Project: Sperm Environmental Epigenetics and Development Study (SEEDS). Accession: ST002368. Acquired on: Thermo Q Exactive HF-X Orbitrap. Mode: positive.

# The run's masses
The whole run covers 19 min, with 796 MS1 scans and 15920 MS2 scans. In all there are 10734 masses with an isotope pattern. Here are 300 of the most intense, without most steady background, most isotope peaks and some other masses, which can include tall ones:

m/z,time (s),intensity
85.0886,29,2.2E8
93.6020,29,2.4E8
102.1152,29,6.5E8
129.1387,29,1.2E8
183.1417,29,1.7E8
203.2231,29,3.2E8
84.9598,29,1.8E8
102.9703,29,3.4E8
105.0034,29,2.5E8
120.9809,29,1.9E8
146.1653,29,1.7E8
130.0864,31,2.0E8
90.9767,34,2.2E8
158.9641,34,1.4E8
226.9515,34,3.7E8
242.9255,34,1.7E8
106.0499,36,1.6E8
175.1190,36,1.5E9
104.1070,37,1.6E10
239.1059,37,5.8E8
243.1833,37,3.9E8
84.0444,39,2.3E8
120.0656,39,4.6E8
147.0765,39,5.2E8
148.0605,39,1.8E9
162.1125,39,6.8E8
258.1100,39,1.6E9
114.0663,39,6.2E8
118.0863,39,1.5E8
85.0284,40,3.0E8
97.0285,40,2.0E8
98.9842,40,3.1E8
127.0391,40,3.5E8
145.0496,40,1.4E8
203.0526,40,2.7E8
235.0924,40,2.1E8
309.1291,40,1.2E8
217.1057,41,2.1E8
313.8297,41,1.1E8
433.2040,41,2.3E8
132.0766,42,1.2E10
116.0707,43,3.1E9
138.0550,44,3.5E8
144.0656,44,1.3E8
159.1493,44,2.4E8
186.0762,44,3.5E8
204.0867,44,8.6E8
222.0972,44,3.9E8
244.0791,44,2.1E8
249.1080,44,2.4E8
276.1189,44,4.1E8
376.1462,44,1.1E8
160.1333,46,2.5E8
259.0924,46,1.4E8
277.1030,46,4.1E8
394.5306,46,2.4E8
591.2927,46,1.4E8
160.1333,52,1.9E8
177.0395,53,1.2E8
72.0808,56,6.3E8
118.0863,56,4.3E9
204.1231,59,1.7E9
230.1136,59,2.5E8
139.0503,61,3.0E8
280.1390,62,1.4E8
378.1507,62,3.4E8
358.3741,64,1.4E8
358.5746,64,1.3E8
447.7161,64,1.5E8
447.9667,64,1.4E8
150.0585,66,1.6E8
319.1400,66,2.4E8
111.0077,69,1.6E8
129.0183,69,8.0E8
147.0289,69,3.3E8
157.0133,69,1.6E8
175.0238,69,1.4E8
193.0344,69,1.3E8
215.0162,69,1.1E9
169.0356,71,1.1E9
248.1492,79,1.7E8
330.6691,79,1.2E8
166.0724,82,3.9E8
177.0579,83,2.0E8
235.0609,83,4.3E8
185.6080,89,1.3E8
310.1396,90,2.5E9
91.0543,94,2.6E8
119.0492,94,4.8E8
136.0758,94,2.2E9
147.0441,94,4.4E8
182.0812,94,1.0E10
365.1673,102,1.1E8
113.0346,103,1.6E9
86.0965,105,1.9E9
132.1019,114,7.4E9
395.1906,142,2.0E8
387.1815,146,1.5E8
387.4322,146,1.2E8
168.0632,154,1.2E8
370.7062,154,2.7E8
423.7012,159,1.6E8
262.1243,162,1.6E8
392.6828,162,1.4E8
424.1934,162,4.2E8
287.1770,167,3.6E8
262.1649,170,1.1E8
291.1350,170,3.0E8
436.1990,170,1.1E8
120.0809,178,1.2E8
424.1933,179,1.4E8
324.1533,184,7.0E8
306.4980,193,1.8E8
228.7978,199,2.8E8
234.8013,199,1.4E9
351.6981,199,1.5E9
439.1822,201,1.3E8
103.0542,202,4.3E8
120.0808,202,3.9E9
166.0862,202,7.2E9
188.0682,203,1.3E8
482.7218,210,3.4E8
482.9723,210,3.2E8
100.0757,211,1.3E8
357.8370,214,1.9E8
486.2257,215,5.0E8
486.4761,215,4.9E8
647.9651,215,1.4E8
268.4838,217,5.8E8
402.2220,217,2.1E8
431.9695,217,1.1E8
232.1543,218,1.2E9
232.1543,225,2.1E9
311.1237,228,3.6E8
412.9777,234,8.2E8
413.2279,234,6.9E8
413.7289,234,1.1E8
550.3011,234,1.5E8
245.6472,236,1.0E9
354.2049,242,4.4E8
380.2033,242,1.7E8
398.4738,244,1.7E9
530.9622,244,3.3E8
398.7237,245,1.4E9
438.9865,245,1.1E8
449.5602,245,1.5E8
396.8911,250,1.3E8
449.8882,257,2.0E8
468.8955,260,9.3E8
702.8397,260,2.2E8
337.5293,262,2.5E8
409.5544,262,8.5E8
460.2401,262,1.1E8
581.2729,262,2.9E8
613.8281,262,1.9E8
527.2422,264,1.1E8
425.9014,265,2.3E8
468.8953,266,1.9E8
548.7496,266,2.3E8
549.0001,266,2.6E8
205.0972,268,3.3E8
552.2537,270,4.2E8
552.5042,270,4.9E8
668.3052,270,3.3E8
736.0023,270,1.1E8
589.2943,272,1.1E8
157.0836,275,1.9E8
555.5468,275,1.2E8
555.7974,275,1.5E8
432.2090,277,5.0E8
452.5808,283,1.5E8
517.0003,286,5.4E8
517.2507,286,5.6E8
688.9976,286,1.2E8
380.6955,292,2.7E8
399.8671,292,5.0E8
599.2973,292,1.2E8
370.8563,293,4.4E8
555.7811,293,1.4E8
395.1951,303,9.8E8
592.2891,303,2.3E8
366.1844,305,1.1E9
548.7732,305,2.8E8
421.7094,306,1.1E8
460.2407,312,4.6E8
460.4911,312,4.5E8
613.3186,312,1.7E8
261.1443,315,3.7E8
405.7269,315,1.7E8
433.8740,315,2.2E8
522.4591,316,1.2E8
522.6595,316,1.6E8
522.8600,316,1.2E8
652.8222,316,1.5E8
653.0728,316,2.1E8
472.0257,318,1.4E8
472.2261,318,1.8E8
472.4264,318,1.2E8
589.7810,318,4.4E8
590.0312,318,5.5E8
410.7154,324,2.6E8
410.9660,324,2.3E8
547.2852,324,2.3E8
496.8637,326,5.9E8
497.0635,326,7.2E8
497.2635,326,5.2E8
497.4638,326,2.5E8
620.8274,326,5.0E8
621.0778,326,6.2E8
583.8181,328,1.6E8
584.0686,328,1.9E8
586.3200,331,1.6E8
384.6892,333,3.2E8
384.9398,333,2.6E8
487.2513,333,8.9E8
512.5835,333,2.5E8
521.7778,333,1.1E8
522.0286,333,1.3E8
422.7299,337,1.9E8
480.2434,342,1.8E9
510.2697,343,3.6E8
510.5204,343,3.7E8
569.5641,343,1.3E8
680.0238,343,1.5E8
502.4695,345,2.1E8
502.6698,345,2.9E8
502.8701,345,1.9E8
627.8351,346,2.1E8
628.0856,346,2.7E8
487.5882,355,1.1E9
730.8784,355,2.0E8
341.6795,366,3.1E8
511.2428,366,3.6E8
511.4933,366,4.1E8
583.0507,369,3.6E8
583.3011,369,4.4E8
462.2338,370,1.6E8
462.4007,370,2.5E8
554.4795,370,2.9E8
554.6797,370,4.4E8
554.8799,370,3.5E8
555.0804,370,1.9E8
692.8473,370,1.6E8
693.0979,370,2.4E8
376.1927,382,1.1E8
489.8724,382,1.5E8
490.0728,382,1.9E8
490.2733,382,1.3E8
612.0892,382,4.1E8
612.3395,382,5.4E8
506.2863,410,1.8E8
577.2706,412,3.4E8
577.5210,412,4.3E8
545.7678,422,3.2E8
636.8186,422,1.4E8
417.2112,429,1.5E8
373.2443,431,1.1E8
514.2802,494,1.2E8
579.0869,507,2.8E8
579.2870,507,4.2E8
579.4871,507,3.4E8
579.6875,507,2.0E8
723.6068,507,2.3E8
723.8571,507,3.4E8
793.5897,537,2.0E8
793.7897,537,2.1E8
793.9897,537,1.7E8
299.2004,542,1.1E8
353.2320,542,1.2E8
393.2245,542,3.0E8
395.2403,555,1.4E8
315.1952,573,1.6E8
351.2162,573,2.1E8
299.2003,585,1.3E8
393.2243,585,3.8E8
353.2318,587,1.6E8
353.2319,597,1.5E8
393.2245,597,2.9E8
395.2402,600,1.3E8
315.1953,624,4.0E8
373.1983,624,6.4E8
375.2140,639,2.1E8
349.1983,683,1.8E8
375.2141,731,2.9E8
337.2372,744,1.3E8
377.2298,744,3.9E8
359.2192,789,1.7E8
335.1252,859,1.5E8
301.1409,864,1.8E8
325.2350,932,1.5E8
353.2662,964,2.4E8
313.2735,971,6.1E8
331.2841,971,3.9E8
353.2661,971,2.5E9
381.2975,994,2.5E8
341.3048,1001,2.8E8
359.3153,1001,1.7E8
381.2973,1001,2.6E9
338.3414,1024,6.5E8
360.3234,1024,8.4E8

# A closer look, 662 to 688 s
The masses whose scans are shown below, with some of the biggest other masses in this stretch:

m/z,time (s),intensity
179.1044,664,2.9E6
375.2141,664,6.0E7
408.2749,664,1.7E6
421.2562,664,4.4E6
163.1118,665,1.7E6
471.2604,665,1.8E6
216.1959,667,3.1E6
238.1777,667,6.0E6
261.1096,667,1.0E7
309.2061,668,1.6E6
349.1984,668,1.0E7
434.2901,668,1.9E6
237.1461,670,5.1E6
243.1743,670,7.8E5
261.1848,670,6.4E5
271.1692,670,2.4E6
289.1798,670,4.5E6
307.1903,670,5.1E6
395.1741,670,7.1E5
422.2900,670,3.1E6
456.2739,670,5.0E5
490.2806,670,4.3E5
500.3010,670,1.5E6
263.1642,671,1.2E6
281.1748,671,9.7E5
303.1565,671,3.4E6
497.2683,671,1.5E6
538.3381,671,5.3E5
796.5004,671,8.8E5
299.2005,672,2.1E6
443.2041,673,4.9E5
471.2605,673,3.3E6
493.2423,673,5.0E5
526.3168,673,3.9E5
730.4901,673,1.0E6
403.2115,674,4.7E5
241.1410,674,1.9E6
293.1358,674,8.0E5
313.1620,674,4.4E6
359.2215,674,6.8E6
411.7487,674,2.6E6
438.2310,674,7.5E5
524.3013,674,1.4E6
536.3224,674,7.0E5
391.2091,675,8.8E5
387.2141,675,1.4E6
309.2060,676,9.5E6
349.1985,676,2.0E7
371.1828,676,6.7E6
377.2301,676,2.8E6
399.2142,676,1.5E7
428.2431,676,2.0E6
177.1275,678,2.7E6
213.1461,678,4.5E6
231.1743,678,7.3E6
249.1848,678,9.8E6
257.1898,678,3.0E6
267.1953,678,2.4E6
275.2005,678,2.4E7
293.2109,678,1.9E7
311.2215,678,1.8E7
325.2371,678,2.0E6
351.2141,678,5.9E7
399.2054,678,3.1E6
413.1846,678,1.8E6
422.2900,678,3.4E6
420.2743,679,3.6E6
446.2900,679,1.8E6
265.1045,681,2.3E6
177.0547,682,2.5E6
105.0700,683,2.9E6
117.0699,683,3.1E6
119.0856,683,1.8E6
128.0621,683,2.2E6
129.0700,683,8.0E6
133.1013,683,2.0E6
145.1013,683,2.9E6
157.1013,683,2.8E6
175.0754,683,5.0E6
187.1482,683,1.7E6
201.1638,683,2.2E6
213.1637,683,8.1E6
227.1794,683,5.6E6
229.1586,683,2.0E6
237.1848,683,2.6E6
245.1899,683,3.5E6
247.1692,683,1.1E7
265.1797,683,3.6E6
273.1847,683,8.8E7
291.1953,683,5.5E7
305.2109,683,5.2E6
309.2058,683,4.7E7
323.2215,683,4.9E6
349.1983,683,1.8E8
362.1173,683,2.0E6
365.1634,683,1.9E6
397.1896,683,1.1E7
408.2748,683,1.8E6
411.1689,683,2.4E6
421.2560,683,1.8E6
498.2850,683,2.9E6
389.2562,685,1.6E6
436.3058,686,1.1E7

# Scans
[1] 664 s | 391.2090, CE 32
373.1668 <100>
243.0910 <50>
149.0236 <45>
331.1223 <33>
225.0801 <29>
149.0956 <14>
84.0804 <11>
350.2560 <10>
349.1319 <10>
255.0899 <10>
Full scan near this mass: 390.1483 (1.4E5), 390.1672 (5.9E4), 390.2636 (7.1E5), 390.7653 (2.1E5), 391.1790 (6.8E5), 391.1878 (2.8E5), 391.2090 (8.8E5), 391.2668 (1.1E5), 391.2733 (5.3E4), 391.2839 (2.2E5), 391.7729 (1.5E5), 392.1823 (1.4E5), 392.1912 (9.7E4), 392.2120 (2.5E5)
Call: Small ions: 84.0804 C5H10N+. The spectrum may be mixed.

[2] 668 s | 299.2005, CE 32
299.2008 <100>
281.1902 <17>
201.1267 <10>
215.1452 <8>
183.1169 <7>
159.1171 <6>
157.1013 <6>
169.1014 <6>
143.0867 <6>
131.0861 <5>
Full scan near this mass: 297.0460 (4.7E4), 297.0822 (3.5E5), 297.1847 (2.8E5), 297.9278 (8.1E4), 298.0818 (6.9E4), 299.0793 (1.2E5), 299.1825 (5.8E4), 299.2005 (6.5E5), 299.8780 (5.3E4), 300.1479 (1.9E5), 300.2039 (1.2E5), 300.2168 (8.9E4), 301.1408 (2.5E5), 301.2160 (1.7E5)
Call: The ion is C20H27O2+.
Annotated peaks:
  131.0861 = C10H11+
  157.1013 = C12H13+
  159.1171 = C12H15+
  169.1014 = C13H13+
  183.1169 = C14H15+
  201.1267 = C14H17O+
  281.1902 = C20H25O+
  299.2008 = C20H27O2+ (precursor)

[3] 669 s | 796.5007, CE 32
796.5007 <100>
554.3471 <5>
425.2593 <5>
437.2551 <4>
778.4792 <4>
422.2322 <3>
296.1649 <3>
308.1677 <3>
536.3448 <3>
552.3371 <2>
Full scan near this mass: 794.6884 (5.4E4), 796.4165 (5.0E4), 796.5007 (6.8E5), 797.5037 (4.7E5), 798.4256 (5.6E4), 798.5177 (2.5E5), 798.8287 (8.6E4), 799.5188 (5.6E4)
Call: Unknown.

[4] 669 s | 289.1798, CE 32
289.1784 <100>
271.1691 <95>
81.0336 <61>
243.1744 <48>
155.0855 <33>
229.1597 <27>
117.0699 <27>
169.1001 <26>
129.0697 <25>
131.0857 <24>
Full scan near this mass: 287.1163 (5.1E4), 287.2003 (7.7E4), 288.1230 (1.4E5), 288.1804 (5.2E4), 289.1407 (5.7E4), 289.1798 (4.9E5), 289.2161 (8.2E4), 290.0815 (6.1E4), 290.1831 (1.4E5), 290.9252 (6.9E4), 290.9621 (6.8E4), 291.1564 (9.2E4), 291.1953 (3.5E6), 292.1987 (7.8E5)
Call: Level 3: related to the [M+H-2H2O]+ ion of Arbaprostil, CCCCCC(C)(O)C=CC1C(O)CC(=O)C1CC=CCCCC(=O)O, with -C3H6 (-42.0470 Da). That gives C18H25O3+. Treat the relationship as a lead only.
Annotated peaks:
  81.0336 = C5H5O+
  117.0699 = C9H9+
  129.0697 = C10H9+
  131.0857 = C10H11+
  155.0855 = C12H11+
  229.1597 = C16H21O+
  271.1691 = C18H23O2+
  289.1784 = C18H25O3+ (precursor)

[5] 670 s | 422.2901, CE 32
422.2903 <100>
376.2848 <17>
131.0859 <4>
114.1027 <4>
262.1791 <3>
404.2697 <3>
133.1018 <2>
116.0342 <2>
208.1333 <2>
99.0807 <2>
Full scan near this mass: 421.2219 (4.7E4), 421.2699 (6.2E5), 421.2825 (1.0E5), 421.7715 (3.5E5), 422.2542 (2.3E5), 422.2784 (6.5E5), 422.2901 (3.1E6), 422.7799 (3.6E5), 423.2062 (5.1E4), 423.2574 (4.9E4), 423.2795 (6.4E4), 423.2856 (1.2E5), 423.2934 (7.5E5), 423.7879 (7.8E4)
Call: Ion C24H40NO5+, likely [M+H]+ of C24H39NO5; structure open.
Annotated peaks:
  99.0807 = C6H11O+
  116.0342 = C4H6NO3+
  131.0859 = C10H11+
  133.1018 = C10H13+
  208.1333 = C12H18NO2+
  376.2848 = C23H38NO3+
  422.2903 = C24H40NO5+ (precursor)

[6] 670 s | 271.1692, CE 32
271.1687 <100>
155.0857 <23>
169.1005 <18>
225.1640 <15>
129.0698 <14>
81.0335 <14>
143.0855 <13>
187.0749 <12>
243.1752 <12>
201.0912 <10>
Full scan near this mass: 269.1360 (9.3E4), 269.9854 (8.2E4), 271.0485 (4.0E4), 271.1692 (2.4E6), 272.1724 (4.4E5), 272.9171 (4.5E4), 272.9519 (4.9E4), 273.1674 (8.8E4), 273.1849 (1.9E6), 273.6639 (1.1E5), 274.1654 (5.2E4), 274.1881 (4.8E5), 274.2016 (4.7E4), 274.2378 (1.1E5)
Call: The ion is C18H23O2+.
Annotated peaks:
  81.0335 = C5H5O+
  129.0698 = C10H9+
  143.0855 = C11H11+
  155.0857 = C12H11+
  169.1005 = C13H13+
  187.0749 = C12H11O2+
  201.0912 = C13H13O2+
  225.1640 = C17H21+
  243.1752 = C17H23O+
  271.1687 = C18H23O2+ (precursor)

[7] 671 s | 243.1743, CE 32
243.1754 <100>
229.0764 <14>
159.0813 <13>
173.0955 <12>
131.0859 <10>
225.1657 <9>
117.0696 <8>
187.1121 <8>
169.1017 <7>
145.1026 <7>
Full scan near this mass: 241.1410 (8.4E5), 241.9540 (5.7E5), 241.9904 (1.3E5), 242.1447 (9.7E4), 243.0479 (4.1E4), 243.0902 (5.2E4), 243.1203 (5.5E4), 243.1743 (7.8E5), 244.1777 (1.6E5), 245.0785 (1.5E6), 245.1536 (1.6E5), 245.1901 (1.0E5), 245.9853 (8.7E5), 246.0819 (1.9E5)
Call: Comes out with scan 6, whose fragments include this mass, so it may be a piece formed before the scan. From this scan alone: The ion is C17H23O+.
Annotated peaks:
  117.0696 = C9H9+
  131.0859 = C10H11+
  159.0813 = C11H11O+
  169.1017 = C13H13+
  173.0955 = C12H13O+
  187.1121 = C13H15O+
  243.1754 = C17H23O+ (precursor)

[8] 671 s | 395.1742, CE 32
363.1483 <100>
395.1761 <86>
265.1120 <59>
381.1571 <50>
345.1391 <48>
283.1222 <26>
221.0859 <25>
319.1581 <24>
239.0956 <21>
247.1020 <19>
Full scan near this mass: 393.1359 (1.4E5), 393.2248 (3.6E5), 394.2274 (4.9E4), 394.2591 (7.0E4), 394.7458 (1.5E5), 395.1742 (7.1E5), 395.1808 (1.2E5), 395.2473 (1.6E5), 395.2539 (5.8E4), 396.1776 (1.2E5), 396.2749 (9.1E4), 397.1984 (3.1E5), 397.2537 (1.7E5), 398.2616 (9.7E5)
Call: Probably not a sample metabolite as such: calcium adduct ion, CaC16H34NO5Cl+.

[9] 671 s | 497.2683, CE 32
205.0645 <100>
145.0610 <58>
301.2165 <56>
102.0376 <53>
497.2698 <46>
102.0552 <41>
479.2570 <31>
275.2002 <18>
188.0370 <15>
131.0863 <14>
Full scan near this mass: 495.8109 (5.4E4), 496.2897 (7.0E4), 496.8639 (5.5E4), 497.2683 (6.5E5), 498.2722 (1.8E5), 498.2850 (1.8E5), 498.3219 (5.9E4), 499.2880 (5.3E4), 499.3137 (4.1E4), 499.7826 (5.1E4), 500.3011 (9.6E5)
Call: The ion is C25H41N2O6S+. Class: Carboxylic acids and derivatives.
Candidates, with the chance of each:
  LTD4, CCCCCC=CCC=CC=CC=CC(SCC(N)C(=O)NCC(=O)O)C(O)CCCC(=O)O as [M+H]+ (10%)
  14,15-HxA3-D(11S), CCCCCC(O)C(C=CC(O)CC=CCC=CCCCC(=O)O)SCC(N)C(=O)NCC(=O)O as [M+H-H2O]+ (3%)
  something else (87%)
Annotated peaks:
  102.0376 = C4H8NS+
  102.0552 = C4H8NO2+
  131.0863 = C10H11+
  145.0610 = C5H9N2O3+
  275.2002 = C18H27O2+
  301.2165 = C20H29O2+
  479.2570 = C25H39N2O5S+
  497.2698 = C25H41N2O6S+ (precursor)

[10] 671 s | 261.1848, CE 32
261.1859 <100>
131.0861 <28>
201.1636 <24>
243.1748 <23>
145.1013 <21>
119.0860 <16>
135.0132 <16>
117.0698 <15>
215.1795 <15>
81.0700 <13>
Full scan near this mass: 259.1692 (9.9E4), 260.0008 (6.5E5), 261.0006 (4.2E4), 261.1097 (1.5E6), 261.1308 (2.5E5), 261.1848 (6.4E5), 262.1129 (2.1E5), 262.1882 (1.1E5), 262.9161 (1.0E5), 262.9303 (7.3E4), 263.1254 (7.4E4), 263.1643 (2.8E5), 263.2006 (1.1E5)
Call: Tentative formulas, best first: C17H25O2+ 0.95. If C17H25O2+: peaks explained: 243.1748 C17H23O+, 215.1795 C16H23+, 201.1636 C15H21+, 145.1013 C11H13+, 131.0861 C10H11+, 119.0860 C9H11+, 117.0698 C9H9+, 81.0700 C6H9+. Mass differences fit H2O to 243.1748, CH2O2 to 215.1795, C2H4O2 to 201.1636. The spectrum may be mixed.

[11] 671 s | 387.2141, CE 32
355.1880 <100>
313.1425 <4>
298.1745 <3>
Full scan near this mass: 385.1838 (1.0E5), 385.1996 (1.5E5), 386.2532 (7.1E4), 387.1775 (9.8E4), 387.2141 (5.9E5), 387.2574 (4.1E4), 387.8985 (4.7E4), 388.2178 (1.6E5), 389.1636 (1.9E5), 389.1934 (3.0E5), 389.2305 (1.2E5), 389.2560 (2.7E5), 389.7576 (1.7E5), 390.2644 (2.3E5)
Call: Tentative composition C21H32NaO5+. A better scan would help confirm this.
Annotated peaks:
  313.1425 = C17H22NaO4+
  355.1880 = C20H28NaO4+

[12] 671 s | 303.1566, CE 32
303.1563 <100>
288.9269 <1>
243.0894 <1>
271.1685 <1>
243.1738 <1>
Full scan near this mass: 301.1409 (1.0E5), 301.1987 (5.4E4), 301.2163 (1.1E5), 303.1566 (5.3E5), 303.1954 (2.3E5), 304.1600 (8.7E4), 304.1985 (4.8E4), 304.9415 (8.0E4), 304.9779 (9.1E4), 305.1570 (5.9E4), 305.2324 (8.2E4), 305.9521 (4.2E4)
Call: Tentative composition C16H24NaO4+.

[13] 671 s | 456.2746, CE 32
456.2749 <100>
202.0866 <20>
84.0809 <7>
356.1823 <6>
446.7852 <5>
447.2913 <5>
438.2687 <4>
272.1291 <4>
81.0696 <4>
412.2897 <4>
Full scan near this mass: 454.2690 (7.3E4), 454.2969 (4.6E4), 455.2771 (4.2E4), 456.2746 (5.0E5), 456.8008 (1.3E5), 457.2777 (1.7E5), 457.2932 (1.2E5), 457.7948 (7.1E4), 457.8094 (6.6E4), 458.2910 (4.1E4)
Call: Tentative composition C27H38NO5+.
Annotated peaks:
  81.0696 = C6H9+
  84.0809 = C5H10N+
  202.0866 = C12H12NO2+
  272.1291 = C16H18NO3+
  456.2749 = C27H38NO5+ (precursor)

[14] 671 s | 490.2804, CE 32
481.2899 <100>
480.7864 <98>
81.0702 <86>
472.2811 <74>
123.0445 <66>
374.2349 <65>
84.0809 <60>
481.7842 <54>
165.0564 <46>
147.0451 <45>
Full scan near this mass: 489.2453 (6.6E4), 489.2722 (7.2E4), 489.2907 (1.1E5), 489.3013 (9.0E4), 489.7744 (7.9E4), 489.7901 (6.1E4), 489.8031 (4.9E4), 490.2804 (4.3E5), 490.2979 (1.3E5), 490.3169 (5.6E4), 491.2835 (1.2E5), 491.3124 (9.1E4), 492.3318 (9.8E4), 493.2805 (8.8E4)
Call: Small ions: 123.0445 C7H7O2+, 84.0809 C5H10N+, 81.0702 C6H9+.

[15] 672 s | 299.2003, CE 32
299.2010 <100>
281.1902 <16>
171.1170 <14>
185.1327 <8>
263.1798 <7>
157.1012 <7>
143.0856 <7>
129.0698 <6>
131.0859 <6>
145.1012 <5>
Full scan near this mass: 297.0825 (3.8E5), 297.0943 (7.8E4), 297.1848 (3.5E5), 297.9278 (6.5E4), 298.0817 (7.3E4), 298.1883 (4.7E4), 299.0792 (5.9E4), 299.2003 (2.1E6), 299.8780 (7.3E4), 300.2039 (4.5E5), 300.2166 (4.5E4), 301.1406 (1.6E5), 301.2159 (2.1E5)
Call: The ion is C20H27O2+.
Annotated peaks:
  129.0698 = C10H9+
  131.0859 = C10H11+
  143.0856 = C11H11+
  145.1012 = C11H13+
  157.1012 = C12H13+
  171.1170 = C13H15+
  185.1327 = C14H17+
  263.1798 = C20H23+
  281.1902 = C20H25O+
  299.2010 = C20H27O2+ (precursor)

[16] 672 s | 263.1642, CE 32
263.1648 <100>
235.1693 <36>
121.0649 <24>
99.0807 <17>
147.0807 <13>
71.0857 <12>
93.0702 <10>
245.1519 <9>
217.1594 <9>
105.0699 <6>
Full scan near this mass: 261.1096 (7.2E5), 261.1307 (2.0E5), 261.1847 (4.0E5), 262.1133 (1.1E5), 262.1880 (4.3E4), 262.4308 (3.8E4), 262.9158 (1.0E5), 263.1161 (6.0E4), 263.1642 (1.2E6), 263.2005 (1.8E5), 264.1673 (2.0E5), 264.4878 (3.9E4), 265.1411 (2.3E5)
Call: The ion is C16H23O3+.
Annotated peaks:
  71.0857 = C5H11+
  93.0702 = C7H9+
  99.0807 = C6H11O+
  105.0699 = C8H9+
  121.0649 = C8H9O+
  147.0807 = C10H11O+
  217.1594 = C15H21O+
  235.1693 = C15H23O2+
  263.1648 = C16H23O3+ (precursor)

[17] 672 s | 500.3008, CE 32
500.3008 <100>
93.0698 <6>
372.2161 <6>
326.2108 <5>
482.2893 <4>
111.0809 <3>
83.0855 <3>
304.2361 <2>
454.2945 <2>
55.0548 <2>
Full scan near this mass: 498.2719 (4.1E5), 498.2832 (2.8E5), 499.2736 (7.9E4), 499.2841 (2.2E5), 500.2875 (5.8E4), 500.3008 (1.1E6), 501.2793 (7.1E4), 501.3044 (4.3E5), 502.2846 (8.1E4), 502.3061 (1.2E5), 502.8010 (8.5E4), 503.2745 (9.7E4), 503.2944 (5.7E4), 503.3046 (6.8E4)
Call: The ion is C29H42NO6+.
Annotated peaks:
  55.0548 = C4H7+
  83.0855 = C6H11+
  93.0698 = C7H9+
  111.0809 = C7H11O+
  326.2108 = C21H28NO2+
  372.2161 = C22H30NO4+
  454.2945 = C28H40NO4+
  482.2893 = C29H40NO5+
  500.3008 = C29H42NO6+ (precursor)

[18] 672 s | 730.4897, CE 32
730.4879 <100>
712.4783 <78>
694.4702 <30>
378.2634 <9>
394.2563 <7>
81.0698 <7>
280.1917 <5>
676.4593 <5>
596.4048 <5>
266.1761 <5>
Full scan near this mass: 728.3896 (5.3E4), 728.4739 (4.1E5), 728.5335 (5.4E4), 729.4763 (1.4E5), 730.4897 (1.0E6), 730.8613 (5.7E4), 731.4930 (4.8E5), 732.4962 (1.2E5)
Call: Ion C42H68NO9+; neutral C42H67NO9, RDBE 10; structure open.
Annotated peaks:
  81.0698 = C6H9+
  266.1761 = C15H24NO3+
  280.1917 = C16H26NO3+
  378.2634 = C22H36NO4+
  676.4593 = C42H62NO6+
  694.4702 = C42H64NO7+
  712.4783 = C42H66NO8+
  730.4879 = C42H68NO9+ (precursor)

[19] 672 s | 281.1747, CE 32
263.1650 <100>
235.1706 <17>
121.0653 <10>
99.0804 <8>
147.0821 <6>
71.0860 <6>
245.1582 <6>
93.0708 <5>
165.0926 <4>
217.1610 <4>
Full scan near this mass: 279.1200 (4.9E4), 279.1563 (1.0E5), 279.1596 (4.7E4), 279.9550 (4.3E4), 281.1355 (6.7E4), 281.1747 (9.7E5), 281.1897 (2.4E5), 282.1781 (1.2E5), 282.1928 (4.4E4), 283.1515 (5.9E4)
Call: Ion C16H25O4+, likely [M+H]+ of C16H24O4; structure open.
Annotated peaks:
  71.0860 = C5H11+
  93.0708 = C7H9+
  99.0804 = C6H11O+
  121.0653 = C8H9O+
  263.1650 = C16H23O3+

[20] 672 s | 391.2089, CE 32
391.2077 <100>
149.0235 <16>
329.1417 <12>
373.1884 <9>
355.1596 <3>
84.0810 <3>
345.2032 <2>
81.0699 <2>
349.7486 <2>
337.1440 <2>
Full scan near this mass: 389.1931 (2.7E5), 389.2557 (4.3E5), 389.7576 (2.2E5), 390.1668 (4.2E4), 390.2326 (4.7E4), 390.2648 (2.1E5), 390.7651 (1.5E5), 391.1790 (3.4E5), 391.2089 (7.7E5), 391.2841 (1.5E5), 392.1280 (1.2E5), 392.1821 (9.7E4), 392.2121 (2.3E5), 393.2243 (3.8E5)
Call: Mass differences fit CH2O2 to 345.2032. Small ions: 84.0810 C5H10N+, 81.0699 C6H9+.

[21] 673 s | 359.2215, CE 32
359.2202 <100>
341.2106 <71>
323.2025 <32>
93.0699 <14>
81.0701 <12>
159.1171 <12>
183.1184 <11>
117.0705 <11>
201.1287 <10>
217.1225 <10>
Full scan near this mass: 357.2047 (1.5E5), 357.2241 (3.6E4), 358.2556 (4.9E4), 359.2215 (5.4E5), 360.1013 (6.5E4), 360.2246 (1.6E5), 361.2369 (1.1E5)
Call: [M+H]+ of C22H30O4; probably Canrenoic acid, CC12CCC(=O)C=C1C=CC1C2CCC2(C)C1CCC2(O)CCC(=O)O or a near isomer.
Candidates, with the chance of each:
  Canrenoic acid, CC12CCC(=O)C=C1C=CC1C2CCC2(C)C1CCC2(O)CCC(=O)O as [M+H]+ (46%)
  CCC=CCC(O)C=CC1C(=O)CC(O)C1CC=CCC=CCCC(=O)O as [M+H-H2O]+ (8%)
  CCC1C(O)CC(=O)C1C=CC(O)CC=CCC=CCC=CCCC(=O)O as [M+H-H2O]+ (4%)
  CCC=CCC=CCC1C(=O)CC(O)C1C=CC(O)CC=CCCC(=O)O as [M+H-H2O]+ (3%)
  something else (39%)
Annotated peaks:
  81.0701 = C6H9+
  93.0699 = C7H9+
  117.0705 = C9H9+
  159.1171 = C12H15+
  217.1225 = C14H17O2+
  341.2106 = C22H29O3+
  359.2202 = C22H31O4+ (precursor)

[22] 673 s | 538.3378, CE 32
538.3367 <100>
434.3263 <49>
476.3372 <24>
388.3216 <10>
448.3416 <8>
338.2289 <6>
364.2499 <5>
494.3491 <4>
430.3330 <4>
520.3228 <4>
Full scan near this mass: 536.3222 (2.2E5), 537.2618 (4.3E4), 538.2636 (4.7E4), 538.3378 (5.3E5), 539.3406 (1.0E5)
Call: Tentative formulas, best first: C29H48NO8+ 0.78. If C29H48NO8+: assigned ions: 494.3491 C28H48NO6+, 476.3372 C28H46NO5+, 448.3416 C27H46NO4+, 434.3263 C26H44NO4+, 430.3330 C27H44NO3+, 388.3216 C25H42NO2+, 364.2499 C21H34NO4+.

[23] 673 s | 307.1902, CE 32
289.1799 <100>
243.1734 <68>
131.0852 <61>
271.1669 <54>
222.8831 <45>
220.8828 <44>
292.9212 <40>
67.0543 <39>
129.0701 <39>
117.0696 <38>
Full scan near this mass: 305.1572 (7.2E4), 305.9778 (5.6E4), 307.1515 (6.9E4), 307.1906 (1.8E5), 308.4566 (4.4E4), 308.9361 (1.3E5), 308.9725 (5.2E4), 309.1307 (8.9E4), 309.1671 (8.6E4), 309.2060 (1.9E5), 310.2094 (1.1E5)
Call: The ion is C18H27O4+.

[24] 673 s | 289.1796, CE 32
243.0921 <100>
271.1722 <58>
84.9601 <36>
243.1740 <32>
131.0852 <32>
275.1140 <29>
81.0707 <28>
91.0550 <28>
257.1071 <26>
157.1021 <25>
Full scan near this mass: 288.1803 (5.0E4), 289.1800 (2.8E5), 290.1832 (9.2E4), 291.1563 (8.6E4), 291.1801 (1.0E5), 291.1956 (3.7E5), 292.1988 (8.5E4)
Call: The ion is C18H25O3+.

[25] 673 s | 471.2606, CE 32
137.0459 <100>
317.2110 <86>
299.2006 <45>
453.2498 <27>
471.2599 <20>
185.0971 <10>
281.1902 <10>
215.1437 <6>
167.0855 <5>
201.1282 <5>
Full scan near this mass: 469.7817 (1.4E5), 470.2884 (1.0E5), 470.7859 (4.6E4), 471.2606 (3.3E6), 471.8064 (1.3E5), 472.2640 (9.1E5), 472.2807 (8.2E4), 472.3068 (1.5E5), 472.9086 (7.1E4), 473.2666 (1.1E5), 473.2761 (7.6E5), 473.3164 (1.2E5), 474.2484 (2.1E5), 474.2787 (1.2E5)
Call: Tentative composition C25H35N4O5+. This ion alone may not settle the call.
Annotated peaks:
  137.0459 = C5H5N4O+
  167.0855 = C13H11+
  185.0971 = C13H13O+
  201.1282 = C14H17O+
  215.1437 = C15H19O+
  281.1902 = C20H25O+
  299.2006 = C20H27O2+
  317.2110 = C20H29O3+
  453.2498 = C25H33N4O4+
  471.2599 = C25H35N4O5+ (precursor)

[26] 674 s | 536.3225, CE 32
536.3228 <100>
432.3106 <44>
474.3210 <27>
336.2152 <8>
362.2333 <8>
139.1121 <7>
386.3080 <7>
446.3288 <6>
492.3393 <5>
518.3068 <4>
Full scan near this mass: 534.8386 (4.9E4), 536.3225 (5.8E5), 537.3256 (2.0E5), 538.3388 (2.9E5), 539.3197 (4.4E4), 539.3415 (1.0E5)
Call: Small ions: 139.1121 C9H15O+.

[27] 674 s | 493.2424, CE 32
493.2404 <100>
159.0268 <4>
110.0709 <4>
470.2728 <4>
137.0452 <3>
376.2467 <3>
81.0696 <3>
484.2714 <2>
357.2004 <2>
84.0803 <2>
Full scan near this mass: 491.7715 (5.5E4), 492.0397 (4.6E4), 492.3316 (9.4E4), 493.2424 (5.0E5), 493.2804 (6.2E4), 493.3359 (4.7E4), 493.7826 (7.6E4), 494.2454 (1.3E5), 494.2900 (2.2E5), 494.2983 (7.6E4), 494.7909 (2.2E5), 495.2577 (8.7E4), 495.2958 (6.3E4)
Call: Tentative composition C25H34N4NaO5+. This ion alone may not settle the call.
Annotated peaks:
  81.0696 = C6H9+
  84.0803 = C5H10N+
  110.0709 = C5H8N3+
  159.0268 = C4H8NaO5+
  376.2467 = C20H32N4O3+•
  493.2404 = C25H34N4NaO5+ (precursor)

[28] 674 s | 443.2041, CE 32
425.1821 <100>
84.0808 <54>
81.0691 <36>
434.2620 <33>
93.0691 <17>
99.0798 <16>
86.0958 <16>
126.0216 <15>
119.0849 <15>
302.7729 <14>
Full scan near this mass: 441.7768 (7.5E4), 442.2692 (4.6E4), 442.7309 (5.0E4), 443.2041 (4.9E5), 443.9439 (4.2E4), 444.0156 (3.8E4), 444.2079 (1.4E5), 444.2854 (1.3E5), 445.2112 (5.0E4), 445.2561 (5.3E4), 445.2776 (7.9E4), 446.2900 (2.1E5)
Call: Small ions: 84.0808 C5H10N+.

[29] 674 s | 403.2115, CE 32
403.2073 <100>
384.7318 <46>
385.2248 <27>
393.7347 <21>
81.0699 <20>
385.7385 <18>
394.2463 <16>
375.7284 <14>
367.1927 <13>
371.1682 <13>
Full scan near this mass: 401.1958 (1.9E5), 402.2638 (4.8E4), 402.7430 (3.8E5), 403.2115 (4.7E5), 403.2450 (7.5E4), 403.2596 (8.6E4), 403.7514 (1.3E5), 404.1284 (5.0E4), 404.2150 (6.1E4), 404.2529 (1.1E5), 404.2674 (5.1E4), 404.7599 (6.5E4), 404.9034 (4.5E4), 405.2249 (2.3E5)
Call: Small ions: 81.0699 C6H9+. The spectrum may be mixed.

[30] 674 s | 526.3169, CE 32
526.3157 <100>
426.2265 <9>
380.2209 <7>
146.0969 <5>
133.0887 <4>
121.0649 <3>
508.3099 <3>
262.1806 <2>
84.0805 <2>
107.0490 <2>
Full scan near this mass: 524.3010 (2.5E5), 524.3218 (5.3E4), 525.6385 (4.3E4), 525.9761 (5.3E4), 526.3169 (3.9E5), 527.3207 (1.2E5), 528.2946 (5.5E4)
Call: Ion C31H44NO6+, likely [M+H]+ of C31H43NO6; structure open. A better scan would help confirm this.
Annotated peaks:
  84.0805 = C5H10N+
  107.0490 = C7H7O+
  121.0649 = C8H9O+
  146.0969 = C10H12N+
  262.1806 = C16H24NO2+
  380.2209 = C21H32O6+•
  426.2265 = C25H32NO5+
  526.3157 = C31H44NO6+ (precursor)

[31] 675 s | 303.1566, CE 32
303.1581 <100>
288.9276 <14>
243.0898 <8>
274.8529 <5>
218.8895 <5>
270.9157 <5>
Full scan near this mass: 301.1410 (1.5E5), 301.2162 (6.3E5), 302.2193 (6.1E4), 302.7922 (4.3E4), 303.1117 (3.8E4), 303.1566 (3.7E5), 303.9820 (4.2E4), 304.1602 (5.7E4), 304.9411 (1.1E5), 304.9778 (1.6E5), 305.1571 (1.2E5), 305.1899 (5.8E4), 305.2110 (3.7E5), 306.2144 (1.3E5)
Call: Elutes with scan 19, and the two masses fit one molecule, C16H24O4, as [M+H]+ there and [M+Na]+ here. That would make the ion C16H24NaO4+.

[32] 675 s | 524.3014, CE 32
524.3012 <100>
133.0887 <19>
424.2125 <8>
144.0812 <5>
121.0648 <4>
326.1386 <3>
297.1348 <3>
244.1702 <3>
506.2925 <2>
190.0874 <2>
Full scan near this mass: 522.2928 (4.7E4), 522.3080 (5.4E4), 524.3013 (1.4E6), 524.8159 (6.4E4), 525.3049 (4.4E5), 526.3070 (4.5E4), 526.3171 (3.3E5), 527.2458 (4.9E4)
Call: Tentative composition C31H42NO6+.
Annotated peaks:
  121.0648 = C8H9O+
  144.0812 = C10H10N+
  190.0874 = C11H12NO2+
  244.1702 = C16H22NO+
  326.1386 = C19H20NO4+
  424.2125 = C25H30NO5+
  506.2925 = C31H40NO5+
  524.3012 = C31H42NO6+ (precursor)

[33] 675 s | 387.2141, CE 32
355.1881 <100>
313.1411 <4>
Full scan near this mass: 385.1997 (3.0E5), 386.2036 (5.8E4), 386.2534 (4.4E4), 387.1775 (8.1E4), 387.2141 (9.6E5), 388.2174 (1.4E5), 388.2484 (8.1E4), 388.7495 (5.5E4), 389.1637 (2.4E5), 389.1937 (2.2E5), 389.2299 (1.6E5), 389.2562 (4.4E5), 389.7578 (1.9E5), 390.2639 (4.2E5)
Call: Tentative composition C21H32NaO5+. A better scan would help confirm this.
Annotated peaks:
  355.1881 = C20H28NaO4+

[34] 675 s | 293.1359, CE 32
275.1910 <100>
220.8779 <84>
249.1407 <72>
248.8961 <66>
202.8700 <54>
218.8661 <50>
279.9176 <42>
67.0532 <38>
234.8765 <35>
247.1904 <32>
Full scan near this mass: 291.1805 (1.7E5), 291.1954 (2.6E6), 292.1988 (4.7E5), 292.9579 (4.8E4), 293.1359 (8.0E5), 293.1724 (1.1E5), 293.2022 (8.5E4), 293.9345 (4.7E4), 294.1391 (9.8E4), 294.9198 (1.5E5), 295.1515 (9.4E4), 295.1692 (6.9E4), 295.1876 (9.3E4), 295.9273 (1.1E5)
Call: Likely inorganic or metal-containing ion. A better scan would help confirm this.

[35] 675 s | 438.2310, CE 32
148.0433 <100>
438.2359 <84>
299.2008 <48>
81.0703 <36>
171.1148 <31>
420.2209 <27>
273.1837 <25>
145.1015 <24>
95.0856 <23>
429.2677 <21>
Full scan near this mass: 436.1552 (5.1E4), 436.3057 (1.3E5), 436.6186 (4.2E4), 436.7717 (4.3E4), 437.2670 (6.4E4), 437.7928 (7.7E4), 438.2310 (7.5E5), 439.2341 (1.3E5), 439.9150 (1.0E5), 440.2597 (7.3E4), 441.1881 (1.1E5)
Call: Tentative formulas, best first: C23H36NO5S+ 0.83. If C23H36NO5S+: fragments: 420.2209 C23H34NO4S+, 299.2008 C20H27O2+, 148.0433 C5H10NO2S+, 145.1015 C11H13+, 95.0856 C7H11+, 81.0703 C6H9+. Mass differences fit H2O to 420.2209.

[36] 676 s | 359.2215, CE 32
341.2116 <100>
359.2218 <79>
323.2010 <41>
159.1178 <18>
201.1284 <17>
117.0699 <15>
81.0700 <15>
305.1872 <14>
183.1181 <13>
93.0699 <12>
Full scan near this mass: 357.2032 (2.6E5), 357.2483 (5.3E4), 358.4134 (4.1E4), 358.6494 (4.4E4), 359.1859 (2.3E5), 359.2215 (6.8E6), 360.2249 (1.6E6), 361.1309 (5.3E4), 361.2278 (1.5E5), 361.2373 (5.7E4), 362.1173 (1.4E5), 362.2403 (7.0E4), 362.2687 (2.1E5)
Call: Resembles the [M+H]+ spectrum of a known compound (CCCCC=CC=CC1=C(C=CCCCCC(=O)O)CCC1=O, m/z 317.2111); the precursor differs by +C2H2O. Ion C22H31O4+, neutral C22H30O4. Treat the relationship as a lead only.
Annotated peaks:
  81.0700 = C6H9+
  93.0699 = C7H9+
  117.0699 = C9H9+
  201.1284 = C14H17O+
  323.2010 = C22H27O2+
  341.2116 = C22H29O3+
  359.2218 = C22H31O4+ (precursor)

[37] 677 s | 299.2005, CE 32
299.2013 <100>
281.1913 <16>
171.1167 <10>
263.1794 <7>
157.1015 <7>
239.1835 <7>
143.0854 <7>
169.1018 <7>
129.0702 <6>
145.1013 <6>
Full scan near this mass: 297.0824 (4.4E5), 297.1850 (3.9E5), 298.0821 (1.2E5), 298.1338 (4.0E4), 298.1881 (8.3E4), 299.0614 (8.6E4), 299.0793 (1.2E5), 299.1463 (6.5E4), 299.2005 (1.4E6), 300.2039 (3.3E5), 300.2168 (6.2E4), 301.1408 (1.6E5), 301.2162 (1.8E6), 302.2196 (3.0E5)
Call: The ion is C20H27O2+.
Annotated peaks:
  129.0702 = C10H9+
  143.0854 = C11H11+
  145.1013 = C11H13+
  157.1015 = C12H13+
  169.1018 = C13H13+
  171.1167 = C13H15+
  263.1794 = C20H23+
  299.2013 = C20H27O2+ (precursor)

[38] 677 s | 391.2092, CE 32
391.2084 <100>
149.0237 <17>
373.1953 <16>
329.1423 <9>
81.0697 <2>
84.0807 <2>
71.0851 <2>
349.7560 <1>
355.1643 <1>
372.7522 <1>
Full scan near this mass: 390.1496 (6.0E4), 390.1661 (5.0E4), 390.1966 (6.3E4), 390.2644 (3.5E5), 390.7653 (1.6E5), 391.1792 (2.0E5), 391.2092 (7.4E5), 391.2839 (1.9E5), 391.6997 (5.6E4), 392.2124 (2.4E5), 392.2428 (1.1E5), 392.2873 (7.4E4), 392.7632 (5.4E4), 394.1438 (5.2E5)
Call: Small ions: 84.0807 C5H10N+, 81.0697 C6H9+, 71.0851 C5H11+.

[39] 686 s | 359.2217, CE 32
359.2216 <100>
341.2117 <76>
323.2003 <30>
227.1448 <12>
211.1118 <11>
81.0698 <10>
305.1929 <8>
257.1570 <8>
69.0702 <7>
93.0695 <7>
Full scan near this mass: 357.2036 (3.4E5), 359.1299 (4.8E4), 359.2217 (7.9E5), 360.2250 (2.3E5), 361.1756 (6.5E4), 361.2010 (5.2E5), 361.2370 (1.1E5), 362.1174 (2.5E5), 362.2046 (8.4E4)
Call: The ion is C22H31O4+.
Annotated peaks:
  69.0702 = C5H9+
  81.0698 = C6H9+
  93.0695 = C7H9+
  211.1118 = C15H15O+
  323.2003 = C22H27O2+
  341.2117 = C22H29O3+
  359.2216 = C22H31O4+ (precursor)

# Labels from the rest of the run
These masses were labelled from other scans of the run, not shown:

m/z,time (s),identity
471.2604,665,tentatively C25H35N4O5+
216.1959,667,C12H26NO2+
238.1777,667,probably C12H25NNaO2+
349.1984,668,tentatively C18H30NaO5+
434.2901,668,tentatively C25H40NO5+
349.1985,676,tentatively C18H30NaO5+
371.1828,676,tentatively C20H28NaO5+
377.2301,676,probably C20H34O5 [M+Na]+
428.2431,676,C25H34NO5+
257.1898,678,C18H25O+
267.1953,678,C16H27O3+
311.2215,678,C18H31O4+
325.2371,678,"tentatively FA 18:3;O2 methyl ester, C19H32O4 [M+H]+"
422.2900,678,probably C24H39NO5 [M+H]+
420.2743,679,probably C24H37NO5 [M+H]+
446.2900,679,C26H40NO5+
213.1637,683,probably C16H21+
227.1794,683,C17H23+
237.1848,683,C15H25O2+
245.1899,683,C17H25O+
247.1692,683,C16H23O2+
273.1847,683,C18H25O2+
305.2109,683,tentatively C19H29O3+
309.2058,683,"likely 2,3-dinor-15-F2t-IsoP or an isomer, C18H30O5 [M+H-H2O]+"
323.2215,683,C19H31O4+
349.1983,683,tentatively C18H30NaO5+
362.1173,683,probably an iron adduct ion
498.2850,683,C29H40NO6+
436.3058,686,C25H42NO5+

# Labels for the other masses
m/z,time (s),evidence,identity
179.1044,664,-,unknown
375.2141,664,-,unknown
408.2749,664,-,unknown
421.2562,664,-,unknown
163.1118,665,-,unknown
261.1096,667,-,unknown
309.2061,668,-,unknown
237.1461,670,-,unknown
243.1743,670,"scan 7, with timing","C17H23O+, probably an in-source fragment of the molecule that gives 271.1692 (C18H23O2+)"
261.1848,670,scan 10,unknown
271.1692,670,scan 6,C18H23O2+
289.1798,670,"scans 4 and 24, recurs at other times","C18H25O3+ (perhaps background, or a peak's tail)"
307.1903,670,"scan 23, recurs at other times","probably C18H27O4+ (perhaps background, or a peak's tail)"
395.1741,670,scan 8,probably a calcium adduct ion
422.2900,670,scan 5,probably C24H39NO5 [M+H]+
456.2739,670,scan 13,tentatively C27H38NO5+
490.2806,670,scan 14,unknown
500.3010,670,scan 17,C29H42NO6+
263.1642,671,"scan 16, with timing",probably [M+H-H2O]+ of the molecule that gives 281.1748 (C16H24O4)
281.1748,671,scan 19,probably C16H24O4 [M+H]+
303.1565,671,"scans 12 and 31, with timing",probably [M+Na]+ of the molecule that gives 281.1748 (C16H24O4)
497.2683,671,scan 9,C25H41N2O6S+
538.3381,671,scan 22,unknown
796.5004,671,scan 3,unknown
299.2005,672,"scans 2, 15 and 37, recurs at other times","C20H27O2+ (perhaps background, or a peak's tail)"
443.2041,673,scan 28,unknown
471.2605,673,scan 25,tentatively C25H35N4O5+
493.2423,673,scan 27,tentatively C25H34N4NaO5+
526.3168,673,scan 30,probably C31H43NO6 [M+H]+
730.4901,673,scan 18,C42H68NO9+
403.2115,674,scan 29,unknown
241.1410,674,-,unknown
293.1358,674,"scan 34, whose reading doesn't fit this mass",unknown
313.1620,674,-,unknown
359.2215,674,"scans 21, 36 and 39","likely Canrenoic acid or an isomer, C22H30O4 [M+H]+"
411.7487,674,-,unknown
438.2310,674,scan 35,unknown
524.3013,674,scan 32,tentatively C31H42NO6+
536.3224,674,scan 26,unknown
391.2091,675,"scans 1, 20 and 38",unknown
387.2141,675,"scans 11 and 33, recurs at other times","tentatively C21H32NaO5+ (perhaps background, or a peak's tail)"
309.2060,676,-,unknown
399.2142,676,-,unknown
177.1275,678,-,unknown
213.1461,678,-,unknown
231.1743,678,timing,probably [M+H-2H2O]+ of the molecule that gives 267.1953 (C16H26O3)
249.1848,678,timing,probably [M+H-H2O]+ of the molecule that gives 267.1953 (C16H26O3)
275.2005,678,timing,probably [M+H-2H2O]+ of the molecule that gives 311.2215 (C18H30O4)
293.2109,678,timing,probably [M+H-H2O]+ of the molecule that gives 311.2215 (C18H30O4)
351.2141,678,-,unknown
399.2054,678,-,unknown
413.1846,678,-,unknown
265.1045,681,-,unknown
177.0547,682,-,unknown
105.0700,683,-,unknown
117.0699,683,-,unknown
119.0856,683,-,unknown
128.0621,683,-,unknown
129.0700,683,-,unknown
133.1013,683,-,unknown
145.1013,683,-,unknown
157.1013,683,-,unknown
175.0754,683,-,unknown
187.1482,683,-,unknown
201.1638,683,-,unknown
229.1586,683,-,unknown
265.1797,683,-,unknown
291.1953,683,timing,"probably [M+H-2H2O]+ of the molecule that gives 309.2058 (likely 2,3-dinor-15-F2t-IsoP or an isomer)"
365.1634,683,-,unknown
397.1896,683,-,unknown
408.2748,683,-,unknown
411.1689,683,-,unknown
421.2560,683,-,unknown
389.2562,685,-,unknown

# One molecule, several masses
- At 671 s, 3 masses probably come from one molecule, C16H24O4: 281.1748 [M+H]+, 303.1565 [M+Na]+ and 263.1642 [M+H-H2O]+.
- At 678 s, 3 masses probably come from one molecule, C18H30O4: 311.2215 [M+H]+, 293.2109 [M+H-H2O]+ and 275.2005 [M+H-2H2O]+.
- At 678 s, 3 masses probably come from one molecule, C16H26O3: 267.1953 [M+H]+, 249.1848 [M+H-H2O]+ and 231.1743 [M+H-2H2O]+.
- At 683 s, 2 masses probably come from one molecule, likely 2,3-dinor-15-F2t-IsoP or an isomer (C18H30O5): 309.2058 [M+H-H2O]+ and 291.1953 [M+H-2H2O]+.